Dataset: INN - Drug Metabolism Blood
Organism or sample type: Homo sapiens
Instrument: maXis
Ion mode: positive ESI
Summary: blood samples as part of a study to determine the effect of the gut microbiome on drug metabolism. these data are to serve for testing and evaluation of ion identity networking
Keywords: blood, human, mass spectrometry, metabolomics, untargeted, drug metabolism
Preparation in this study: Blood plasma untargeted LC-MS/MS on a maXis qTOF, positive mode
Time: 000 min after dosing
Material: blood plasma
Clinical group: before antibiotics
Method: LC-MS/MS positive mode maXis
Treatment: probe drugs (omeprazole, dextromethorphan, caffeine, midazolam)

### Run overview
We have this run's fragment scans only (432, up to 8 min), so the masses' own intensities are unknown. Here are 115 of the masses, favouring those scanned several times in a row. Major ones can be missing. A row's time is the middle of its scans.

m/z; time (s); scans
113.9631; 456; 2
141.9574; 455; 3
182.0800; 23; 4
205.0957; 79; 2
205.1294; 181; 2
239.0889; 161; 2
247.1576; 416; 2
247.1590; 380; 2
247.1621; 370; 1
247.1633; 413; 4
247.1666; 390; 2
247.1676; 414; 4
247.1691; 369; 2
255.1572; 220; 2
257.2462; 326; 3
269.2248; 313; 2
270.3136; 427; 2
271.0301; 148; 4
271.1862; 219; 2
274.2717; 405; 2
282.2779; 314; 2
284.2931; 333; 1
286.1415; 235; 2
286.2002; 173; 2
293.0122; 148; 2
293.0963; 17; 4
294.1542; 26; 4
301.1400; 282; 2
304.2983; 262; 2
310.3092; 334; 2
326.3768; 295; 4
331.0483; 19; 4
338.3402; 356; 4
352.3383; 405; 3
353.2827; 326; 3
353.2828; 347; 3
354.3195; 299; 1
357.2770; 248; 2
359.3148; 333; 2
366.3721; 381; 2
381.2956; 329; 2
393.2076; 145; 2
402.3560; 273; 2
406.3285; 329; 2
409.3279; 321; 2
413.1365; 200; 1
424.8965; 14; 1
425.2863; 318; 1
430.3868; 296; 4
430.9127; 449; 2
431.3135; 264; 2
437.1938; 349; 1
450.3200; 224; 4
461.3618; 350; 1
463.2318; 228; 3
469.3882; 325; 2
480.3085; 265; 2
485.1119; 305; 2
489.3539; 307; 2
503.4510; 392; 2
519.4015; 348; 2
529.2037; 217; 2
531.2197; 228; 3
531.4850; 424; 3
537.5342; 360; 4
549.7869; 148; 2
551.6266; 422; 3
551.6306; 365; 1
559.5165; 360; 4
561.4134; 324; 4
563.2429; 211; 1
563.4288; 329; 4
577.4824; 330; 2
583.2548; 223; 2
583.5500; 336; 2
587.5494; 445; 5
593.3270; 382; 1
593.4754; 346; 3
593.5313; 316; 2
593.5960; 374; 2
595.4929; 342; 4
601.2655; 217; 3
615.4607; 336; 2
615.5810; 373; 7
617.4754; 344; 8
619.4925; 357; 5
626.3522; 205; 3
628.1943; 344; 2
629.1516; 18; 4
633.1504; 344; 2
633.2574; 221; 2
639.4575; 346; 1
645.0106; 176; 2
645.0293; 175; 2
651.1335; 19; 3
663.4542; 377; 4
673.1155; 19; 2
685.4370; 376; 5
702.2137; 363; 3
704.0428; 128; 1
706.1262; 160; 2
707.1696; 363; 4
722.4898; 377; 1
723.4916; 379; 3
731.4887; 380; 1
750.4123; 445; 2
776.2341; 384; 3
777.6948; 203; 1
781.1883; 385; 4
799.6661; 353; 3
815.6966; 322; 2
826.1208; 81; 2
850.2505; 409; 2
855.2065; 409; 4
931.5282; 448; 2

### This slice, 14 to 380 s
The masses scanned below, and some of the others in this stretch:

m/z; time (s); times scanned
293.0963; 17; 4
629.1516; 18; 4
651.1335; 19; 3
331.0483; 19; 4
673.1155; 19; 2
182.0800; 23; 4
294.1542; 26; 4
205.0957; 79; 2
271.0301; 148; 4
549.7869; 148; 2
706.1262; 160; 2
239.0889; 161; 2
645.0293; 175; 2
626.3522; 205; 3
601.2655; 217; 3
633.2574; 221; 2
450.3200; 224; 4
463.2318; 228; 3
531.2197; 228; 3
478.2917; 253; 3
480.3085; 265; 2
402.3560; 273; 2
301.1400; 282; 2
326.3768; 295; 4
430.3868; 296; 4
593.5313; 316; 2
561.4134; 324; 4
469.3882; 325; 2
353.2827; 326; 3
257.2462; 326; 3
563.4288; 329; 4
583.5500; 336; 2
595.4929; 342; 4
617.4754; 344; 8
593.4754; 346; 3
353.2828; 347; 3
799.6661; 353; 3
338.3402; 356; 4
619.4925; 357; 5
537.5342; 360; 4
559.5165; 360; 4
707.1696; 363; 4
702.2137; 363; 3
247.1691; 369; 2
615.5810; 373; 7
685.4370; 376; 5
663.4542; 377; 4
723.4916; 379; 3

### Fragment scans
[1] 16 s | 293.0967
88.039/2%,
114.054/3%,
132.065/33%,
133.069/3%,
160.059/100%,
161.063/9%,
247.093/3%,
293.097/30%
C10H16N2O8, seen as [M+H]+. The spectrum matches EDTA, O=C(O)CN(CCN(CC(=O)O)CC(=O)O)CC(=O)O (MSI level 2).
Assigned peaks: 293.097 C10H17N2O8+ (precursor); 247.093 C9H15N2O6+ (loss of CH2O2); 160.059 C6H10NO4+ (*CCN(CC(=O)O)CC(=O)O); 132.065 C5H10NO3+ (loss of C5H7NO5); 114.054 C5H8NO2+ (loss of C5H9NO6); 88.039 C3H6NO2+

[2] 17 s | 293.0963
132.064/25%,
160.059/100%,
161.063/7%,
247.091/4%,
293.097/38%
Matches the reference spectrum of EDTA. Formula C10H16N2O8, ion [M+H]+, structure O=C(O)CN(CCN(CC(=O)O)CC(=O)O)CC(=O)O.
Assigned peaks: 293.097 C10H17N2O8+ (precursor); 247.091 C9H15N2O6+ (loss of CH2O2); 160.059 C6H10NO4+ (*CCN(CC(=O)O)CC(=O)O); 132.064 C5H10NO3+ (loss of C5H7NO5)

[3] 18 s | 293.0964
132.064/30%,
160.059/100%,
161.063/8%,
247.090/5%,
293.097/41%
Putatively EDTA (C10H16N2O8, [M+H]+): O=C(O)CN(CCN(CC(=O)O)CC(=O)O)CC(=O)O.
Assigned peaks: 293.097 C10H17N2O8+ (precursor); 247.090 C9H15N2O6+ (loss of CH2O2); 160.059 C6H10NO4+ (*CCN(CC(=O)O)CC(=O)O); 132.064 C5H10NO3+ (loss of C5H7NO5)

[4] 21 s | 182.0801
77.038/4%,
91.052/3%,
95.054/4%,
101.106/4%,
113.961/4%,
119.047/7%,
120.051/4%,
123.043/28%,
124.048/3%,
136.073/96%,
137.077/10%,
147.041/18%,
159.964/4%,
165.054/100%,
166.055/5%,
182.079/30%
Putatively Tyrosine (C9H11NO3, [M+H]+): NC(Cc1ccc(O)cc1)C(=O)O.
Assigned peaks: 165.054 C9H9O3+ (loss of NH3); 123.043 C7H7O2+ (loss of C2H5NO)

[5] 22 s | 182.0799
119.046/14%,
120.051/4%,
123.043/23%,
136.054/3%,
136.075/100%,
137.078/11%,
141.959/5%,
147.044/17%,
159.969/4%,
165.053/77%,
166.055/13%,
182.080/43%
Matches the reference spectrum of Tyrosine. Formula C9H11NO3, ion [M+H]+, structure NC(Cc1ccc(O)cc1)C(=O)O.
Assigned peaks: 182.080 C9H12NO3+ (precursor); 165.053 C9H9O3+ (loss of NH3); 147.044 C9H7O2+ (loss of H2O + NH3); 136.075 C8H10NO+ (loss of CH2O2); 123.043 C7H7O2+ (loss of C2H5NO)

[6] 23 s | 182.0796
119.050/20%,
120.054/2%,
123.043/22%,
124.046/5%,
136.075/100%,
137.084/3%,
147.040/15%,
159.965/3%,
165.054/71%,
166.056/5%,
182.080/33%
Level 2: Tyrosine | C9H11NO3 | [M+H]+ | NC(Cc1ccc(O)cc1)C(=O)O.
Assigned peaks: 182.080 C9H12NO3+ (precursor); 165.054 C9H9O3+ (loss of NH3); 136.075 C8H10NO+ (loss of CH2O2); 123.043 C7H7O2+ (loss of C2H5NO); 119.050 C8H7O+ (loss of CH5NO2)

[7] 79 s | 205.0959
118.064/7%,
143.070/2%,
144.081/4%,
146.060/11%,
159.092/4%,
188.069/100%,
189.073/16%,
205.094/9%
The ion is C11H13N2O2+.
Assigned peaks: 188.069 C11H10NO2+ (loss of NH3); 146.060 C9H8NO+ (loss of C2H5NO); 118.064 C8H8N+ (loss of C3H5NO2)

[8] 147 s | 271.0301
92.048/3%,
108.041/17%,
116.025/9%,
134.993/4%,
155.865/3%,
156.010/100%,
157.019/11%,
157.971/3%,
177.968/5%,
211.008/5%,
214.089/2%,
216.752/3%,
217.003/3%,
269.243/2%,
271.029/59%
[M+H]+, C9H10N4O2S2, Cc1nnc(NS(=O)(=O)c2ccc(N)cc2)s1, sulfamethizole [level 2].
Assigned peaks: 271.029 C9H11N4O2S2+ (precursor); 92.048 C6H6N+ (*c1ccc(N)cc1)

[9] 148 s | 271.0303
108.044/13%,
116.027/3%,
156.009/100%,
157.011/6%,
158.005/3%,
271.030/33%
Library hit: sulfamethizole; C9H10N4O2S2; [M+H]+; c1(N)ccc(S(=O)(=O)Nc2nnc(C)s2)cc1.
Assigned peaks: 271.030 C9H11N4O2S2+ (precursor); 116.027 C3H6N3S+ (loss of C6H5NO2S); 108.044 C6H6NO+ (loss of C3H5N3OS2)

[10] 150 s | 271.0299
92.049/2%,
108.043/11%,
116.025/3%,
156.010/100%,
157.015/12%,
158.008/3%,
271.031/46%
Neutral formula C9H10N4O2S2 ([M+H]+); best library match sulfamethizole, SMILES c1(S(=O)(=O)Nc2nnc(C)s2)ccc(N)cc1.
Assigned peaks: 271.031 C9H11N4O2S2+ (precursor); 158.008 C6H8NS2+ (loss of C3H3N3O2); 92.049 C6H6N+ (*c1ccc(N)cc1)

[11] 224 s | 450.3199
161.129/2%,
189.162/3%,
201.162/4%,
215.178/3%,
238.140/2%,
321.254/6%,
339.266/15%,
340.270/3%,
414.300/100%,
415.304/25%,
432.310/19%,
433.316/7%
Glycoursodeoxycholic acid, CC(CCC(=O)NCC(=O)O)C1CCC2C3C(O)CC4CC(O)CCC4(C)C3CCC12C or a close isomer (C26H43NO5, [M+H]+). Class: Steroids and steroid derivatives.
Assigned peaks: 432.310 C26H42NO4+ (loss of H2O); 414.300 C26H40NO3+ (loss of 2 H2O); 339.266 C24H35O+

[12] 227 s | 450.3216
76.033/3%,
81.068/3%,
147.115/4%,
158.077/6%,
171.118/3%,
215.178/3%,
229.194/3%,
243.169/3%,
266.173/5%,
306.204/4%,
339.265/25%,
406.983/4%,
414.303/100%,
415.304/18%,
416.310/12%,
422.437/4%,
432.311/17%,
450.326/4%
Glycoursodeoxycholic acid, CC(CCC(=O)NCC(=O)O)C1CCC2C3C(O)CC4CC(O)CCC4(C)C3CCC12C or a close isomer (C26H43NO5, [M+H]+). Class: Steroids and steroid derivatives.
Assigned peaks: 450.326 C26H44NO5+ (precursor); 432.311 C26H42NO4+ (loss of H2O); 414.303 C26H40NO3+ (loss of 2 H2O); 339.265 C24H35O+; 306.204 C18H28NO3+ (loss of C8H16O2); 266.173 C15H24NO3+ (loss of C11H20O2)

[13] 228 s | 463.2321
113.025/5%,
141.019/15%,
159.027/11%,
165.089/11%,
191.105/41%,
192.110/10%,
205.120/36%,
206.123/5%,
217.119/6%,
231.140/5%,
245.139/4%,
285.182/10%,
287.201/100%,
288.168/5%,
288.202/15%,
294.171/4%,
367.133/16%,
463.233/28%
The ion is C25H35O8+.
Assigned peaks: 463.233 C25H35O8+ (precursor); 287.201 C19H27O2+ (loss of C6H8O6); 285.182 C19H25O2+ (loss of C6H10O6); 231.140 C15H19O2+; 205.120 C13H17O2+; 191.105 C12H15O2+; 159.027 C6H7O5+; 141.019 C6H5O4+

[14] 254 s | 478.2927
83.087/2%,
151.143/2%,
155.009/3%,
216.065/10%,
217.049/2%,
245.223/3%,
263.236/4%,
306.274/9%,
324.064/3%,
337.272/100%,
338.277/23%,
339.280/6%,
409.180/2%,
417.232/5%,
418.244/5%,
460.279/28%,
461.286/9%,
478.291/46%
lysophosphatidylethanolamine; LPE 18:2; C23H44NO7P; [M+H]+.
Assigned peaks: 478.291 C23H45NO7P+ (precursor); 460.279 C23H43NO6P+ (loss of H2O); 337.272 C21H37O3+ (loss of C2H8NO4P)

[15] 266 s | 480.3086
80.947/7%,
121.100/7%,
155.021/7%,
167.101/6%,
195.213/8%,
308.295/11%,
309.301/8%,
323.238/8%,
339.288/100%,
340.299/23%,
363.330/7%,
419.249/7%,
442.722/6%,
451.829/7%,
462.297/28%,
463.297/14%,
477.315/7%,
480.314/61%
[M+H]+ of LPE 18:1, C23H46NO7P (rule-based lipid annotation).
Assigned peaks: 480.314 C23H47NO7P+ (precursor); 462.297 C23H45NO6P+ (loss of H2O); 339.288 C21H39O3+ (loss of C2H8NO4P); 323.238 C16H36O4P+ (loss of C7H11NO3); 308.295 C20H38NO+ (loss of C3H9O6P); 195.213 C14H27+; 121.100 C9H13+

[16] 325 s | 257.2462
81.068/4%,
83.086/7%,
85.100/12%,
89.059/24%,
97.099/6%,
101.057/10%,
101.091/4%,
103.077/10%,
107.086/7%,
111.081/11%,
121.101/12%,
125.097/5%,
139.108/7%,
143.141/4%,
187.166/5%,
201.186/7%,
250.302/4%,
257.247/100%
The ion is C16H33O2+.
Ranked candidates for C16H32O2 [M+H]+: Methyl pentadecanoate, CCCCCCCCCCCCCCC(=O)OC (0.12); Palmitic acid, CCCCCCCCCCCCCCCC(=O)O (0.08); none of these (0.80)
Assigned peaks: 257.247 C16H33O2+ (precursor); 201.186 C12H25O2+ (loss of C4H8); 143.141 C9H19O+ (loss of C7H14O); 125.097 C8H13O+; 121.101 C9H13+; 111.081 C7H11O+; 107.086 C8H11+; 103.077 C5H11O2+ (loss of C11H22); 85.100 C6H13+ (loss of C10H20O2); 83.086 C6H11+ (loss of C10H22O2)

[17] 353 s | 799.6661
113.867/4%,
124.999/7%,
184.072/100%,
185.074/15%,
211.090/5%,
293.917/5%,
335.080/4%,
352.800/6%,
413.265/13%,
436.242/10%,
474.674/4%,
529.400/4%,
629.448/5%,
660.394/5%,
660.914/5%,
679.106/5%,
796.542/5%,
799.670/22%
SM 41:2;O2, C46H91N2O6P, [M+H]+; sphingomyelin by its class-specific fragments. Sum composition; the individual chains are not resolved.
Assigned peaks: 799.670 C46H92N2O6P+ (precursor); 529.400 C30H58O5P+; 184.072 C5H15NO4P+

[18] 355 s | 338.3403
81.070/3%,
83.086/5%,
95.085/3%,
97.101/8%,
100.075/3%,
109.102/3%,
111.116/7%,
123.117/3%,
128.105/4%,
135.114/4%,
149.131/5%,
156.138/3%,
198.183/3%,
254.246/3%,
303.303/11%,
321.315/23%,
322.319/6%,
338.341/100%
Lipid FA 22:1 amide (C22H43NO, [M+H]+), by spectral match.
Assigned peaks: 338.341 C22H44NO+ (precursor); 321.315 C22H41O+ (loss of NH3); 303.303 C22H39+ (loss of H2O + NH3); 254.246 C16H32NO+ (loss of C6H12); 198.183 C12H24NO+ (loss of C10H20); 156.138 C9H18NO+ (loss of C13H26); 149.131 C11H17+; 128.105 C7H14NO+; 123.117 C9H15+; 111.116 C8H15+; 109.102 C8H13+; 100.075 C5H10NO+; 97.101 C7H13+; 95.085 C7H11+; 83.086 C6H11+; 81.070 C6H9+

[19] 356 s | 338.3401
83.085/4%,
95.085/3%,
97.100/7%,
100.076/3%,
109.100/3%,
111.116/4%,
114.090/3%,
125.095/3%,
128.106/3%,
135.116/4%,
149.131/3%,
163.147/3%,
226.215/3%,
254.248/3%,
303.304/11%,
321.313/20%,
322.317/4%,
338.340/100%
FA 22:1 amide, C22H43NO, [M+H]+ (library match).
Assigned peaks: 338.340 C22H44NO+ (precursor); 321.313 C22H41O+ (loss of NH3); 303.304 C22H39+ (loss of H2O + NH3); 254.248 C16H32NO+ (loss of C6H12); 226.215 C14H28NO+ (loss of C8H16); 163.147 C12H19+; 149.131 C11H17+; 135.116 C10H15+; 128.106 C7H14NO+; 125.095 C8H13O+; 114.090 C6H12NO+; 111.116 C8H15+; 109.100 C8H13+; 100.076 C5H10NO+; 97.100 C7H13+; 95.085 C7H11+; 83.085 C6H11+

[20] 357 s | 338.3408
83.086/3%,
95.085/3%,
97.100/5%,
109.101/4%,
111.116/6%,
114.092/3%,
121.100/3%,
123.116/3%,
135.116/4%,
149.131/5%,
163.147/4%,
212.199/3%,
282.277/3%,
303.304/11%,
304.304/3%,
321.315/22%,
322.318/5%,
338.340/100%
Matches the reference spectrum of FA 22:1 amide: C22H43NO, ion [M+H]+.
Assigned peaks: 338.340 C22H44NO+ (precursor); 321.315 C22H41O+ (loss of NH3); 303.304 C22H39+ (loss of H2O + NH3); 282.277 C18H36NO+ (loss of C4H8); 212.199 C13H26NO+ (loss of C9H18); 163.147 C12H19+; 149.131 C11H17+; 135.116 C10H15+; 123.116 C9H15+; 121.100 C9H13+; 114.092 C6H12NO+; 111.116 C8H15+; 109.101 C8H13+; 97.100 C7H13+; 95.085 C7H11+; 83.086 C6H11+

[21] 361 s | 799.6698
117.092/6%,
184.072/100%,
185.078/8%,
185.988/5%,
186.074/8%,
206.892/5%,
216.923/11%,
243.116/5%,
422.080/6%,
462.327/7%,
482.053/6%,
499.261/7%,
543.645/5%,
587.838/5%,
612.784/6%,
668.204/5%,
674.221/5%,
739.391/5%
[M+H]+ of SM 41:2;O2, C46H91N2O6P (rule-based lipid annotation). Only the total of carbons and double bonds is known.
Assigned peaks: 184.072 C5H15NO4P+; 117.092 C6H13O2+

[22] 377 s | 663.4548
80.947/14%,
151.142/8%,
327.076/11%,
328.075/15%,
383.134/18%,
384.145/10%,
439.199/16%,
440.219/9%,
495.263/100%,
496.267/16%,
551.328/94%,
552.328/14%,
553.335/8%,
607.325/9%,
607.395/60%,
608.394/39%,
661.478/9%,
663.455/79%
[M+H]+ of C42H63O4P. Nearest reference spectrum Tris(2,4-di-tert-butylphenyl)phosphate, CC(C)(C)c1ccc(OP(=O)(Oc2ccc(C(C)(C)C)cc2C(C)(C)C)Oc2ccc(C(C)(C)C)cc2C(C)(C)C)c(C(C)(C)C)c1; the fit is partial, so an isomer is as likely.
Assigned peaks: 663.455 C42H64O4P+ (precursor); 607.395 C38H56O4P+ (loss of C4H8); 551.328 C34H48O4P+ (loss of C8H16); 495.263 C30H40O4P+ (loss of C12H24); 327.076 C18H16O4P+

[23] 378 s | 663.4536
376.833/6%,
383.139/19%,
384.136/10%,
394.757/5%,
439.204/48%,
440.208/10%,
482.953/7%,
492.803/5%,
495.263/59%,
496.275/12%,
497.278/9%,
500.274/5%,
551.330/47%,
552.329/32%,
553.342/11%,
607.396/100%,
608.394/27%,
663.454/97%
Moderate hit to Tris(2,4-di-tert-butylphenyl)phosphate, CC(C)(C)c1ccc(OP(=O)(Oc2ccc(C(C)(C)C)cc2C(C)(C)C)Oc2ccc(C(C)(C)C)cc2C(C)(C)C)c(C(C)(C)C)c1; C42H63O4P as [M+H]+. The formula is firmer than the structure.
Assigned peaks: 663.454 C42H64O4P+ (precursor); 607.396 C38H56O4P+ (loss of C4H8); 551.330 C34H48O4P+ (loss of C8H16); 497.278 C30H42O4P+ (loss of C12H22); 495.263 C30H40O4P+ (loss of C12H24); 439.204 C26H32O4P+; 383.139 C22H24O4P+

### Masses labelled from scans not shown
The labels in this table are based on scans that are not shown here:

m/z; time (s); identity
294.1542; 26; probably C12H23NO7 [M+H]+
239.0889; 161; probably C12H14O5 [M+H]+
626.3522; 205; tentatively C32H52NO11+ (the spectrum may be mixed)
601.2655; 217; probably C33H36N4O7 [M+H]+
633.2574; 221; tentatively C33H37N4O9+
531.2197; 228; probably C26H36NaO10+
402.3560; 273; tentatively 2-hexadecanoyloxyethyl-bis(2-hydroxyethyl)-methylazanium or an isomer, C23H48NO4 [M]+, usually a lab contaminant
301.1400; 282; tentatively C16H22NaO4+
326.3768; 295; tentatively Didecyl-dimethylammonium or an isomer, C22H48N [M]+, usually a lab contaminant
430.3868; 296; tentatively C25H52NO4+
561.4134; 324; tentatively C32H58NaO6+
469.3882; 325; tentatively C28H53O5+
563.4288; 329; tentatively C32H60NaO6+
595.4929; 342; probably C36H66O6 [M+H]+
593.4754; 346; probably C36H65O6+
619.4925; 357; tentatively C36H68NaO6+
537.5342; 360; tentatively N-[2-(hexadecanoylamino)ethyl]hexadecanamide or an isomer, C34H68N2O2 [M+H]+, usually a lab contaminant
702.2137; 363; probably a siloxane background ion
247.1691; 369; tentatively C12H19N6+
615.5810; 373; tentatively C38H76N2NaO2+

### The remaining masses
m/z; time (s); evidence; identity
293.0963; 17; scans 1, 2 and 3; putatively EDTA, C10H16N2O8 [M+H]+, usually a lab contaminant
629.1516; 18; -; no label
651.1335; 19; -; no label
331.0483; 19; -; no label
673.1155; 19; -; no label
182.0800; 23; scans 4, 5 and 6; putatively Tyrosine, C9H11NO3 [M+H]+
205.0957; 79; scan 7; C11H13N2O2+
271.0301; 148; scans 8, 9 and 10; putatively sulfamethizole, C9H10N4O2S2 [M+H]+, often an added standard
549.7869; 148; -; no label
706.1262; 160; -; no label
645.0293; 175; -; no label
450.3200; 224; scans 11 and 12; Glycoursodeoxycholic acid or an isomer, C26H43NO5 [M+H]+
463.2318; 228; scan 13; C25H35O8+
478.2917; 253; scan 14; LPE 18:2, C23H44NO7P [M+H]+
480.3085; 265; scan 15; LPE 18:1, C23H46NO7P [M+H]+
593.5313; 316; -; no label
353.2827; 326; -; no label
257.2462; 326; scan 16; C16H33O2+
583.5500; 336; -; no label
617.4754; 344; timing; probably [M+Na]+ of the molecule that gives 595.4929 (C36H66O6)
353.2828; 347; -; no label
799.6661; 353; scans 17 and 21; SM 41:2;O2, C46H91N2O6P [M+H]+
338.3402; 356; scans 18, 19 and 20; putatively FA 22:1 amide, C22H43NO [M+H]+, usually a lab contaminant
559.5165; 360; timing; probably [M+Na]+ of the molecule that gives 537.5342 (tentatively N-[2-(hexadecanoylamino)ethyl]hexadecanamide or an isomer), usually a lab contaminant
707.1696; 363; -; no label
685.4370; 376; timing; probably [M+Na]+ of the molecule that gives 663.4542 (tentatively Tris(2,4-di-tert-butylphenyl)phosphate or an isomer), usually a lab contaminant
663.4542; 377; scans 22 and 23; tentatively Tris(2,4-di-tert-butylphenyl)phosphate or an isomer, C42H63O4P [M+H]+, usually a lab contaminant
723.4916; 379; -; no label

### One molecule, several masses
- At 342 s, 2 masses probably come from one molecule, C36H66O6: 595.4929 [M+H]+ and 617.4754 [M+Na]+.
- At 360 s, 2 masses probably come from one molecule, tentatively N-[2-(hexadecanoylamino)ethyl]hexadecanamide or an isomer (C34H68N2O2), usually a lab contaminant: 537.5342 [M+H]+ and 559.5165 [M+Na]+.
- At 377 s, 2 masses probably come from one molecule, tentatively Tris(2,4-di-tert-butylphenyl)phosphate or an isomer (C42H63O4P), usually a lab contaminant: 663.4542 [M+H]+ and 685.4370 [M+Na]+.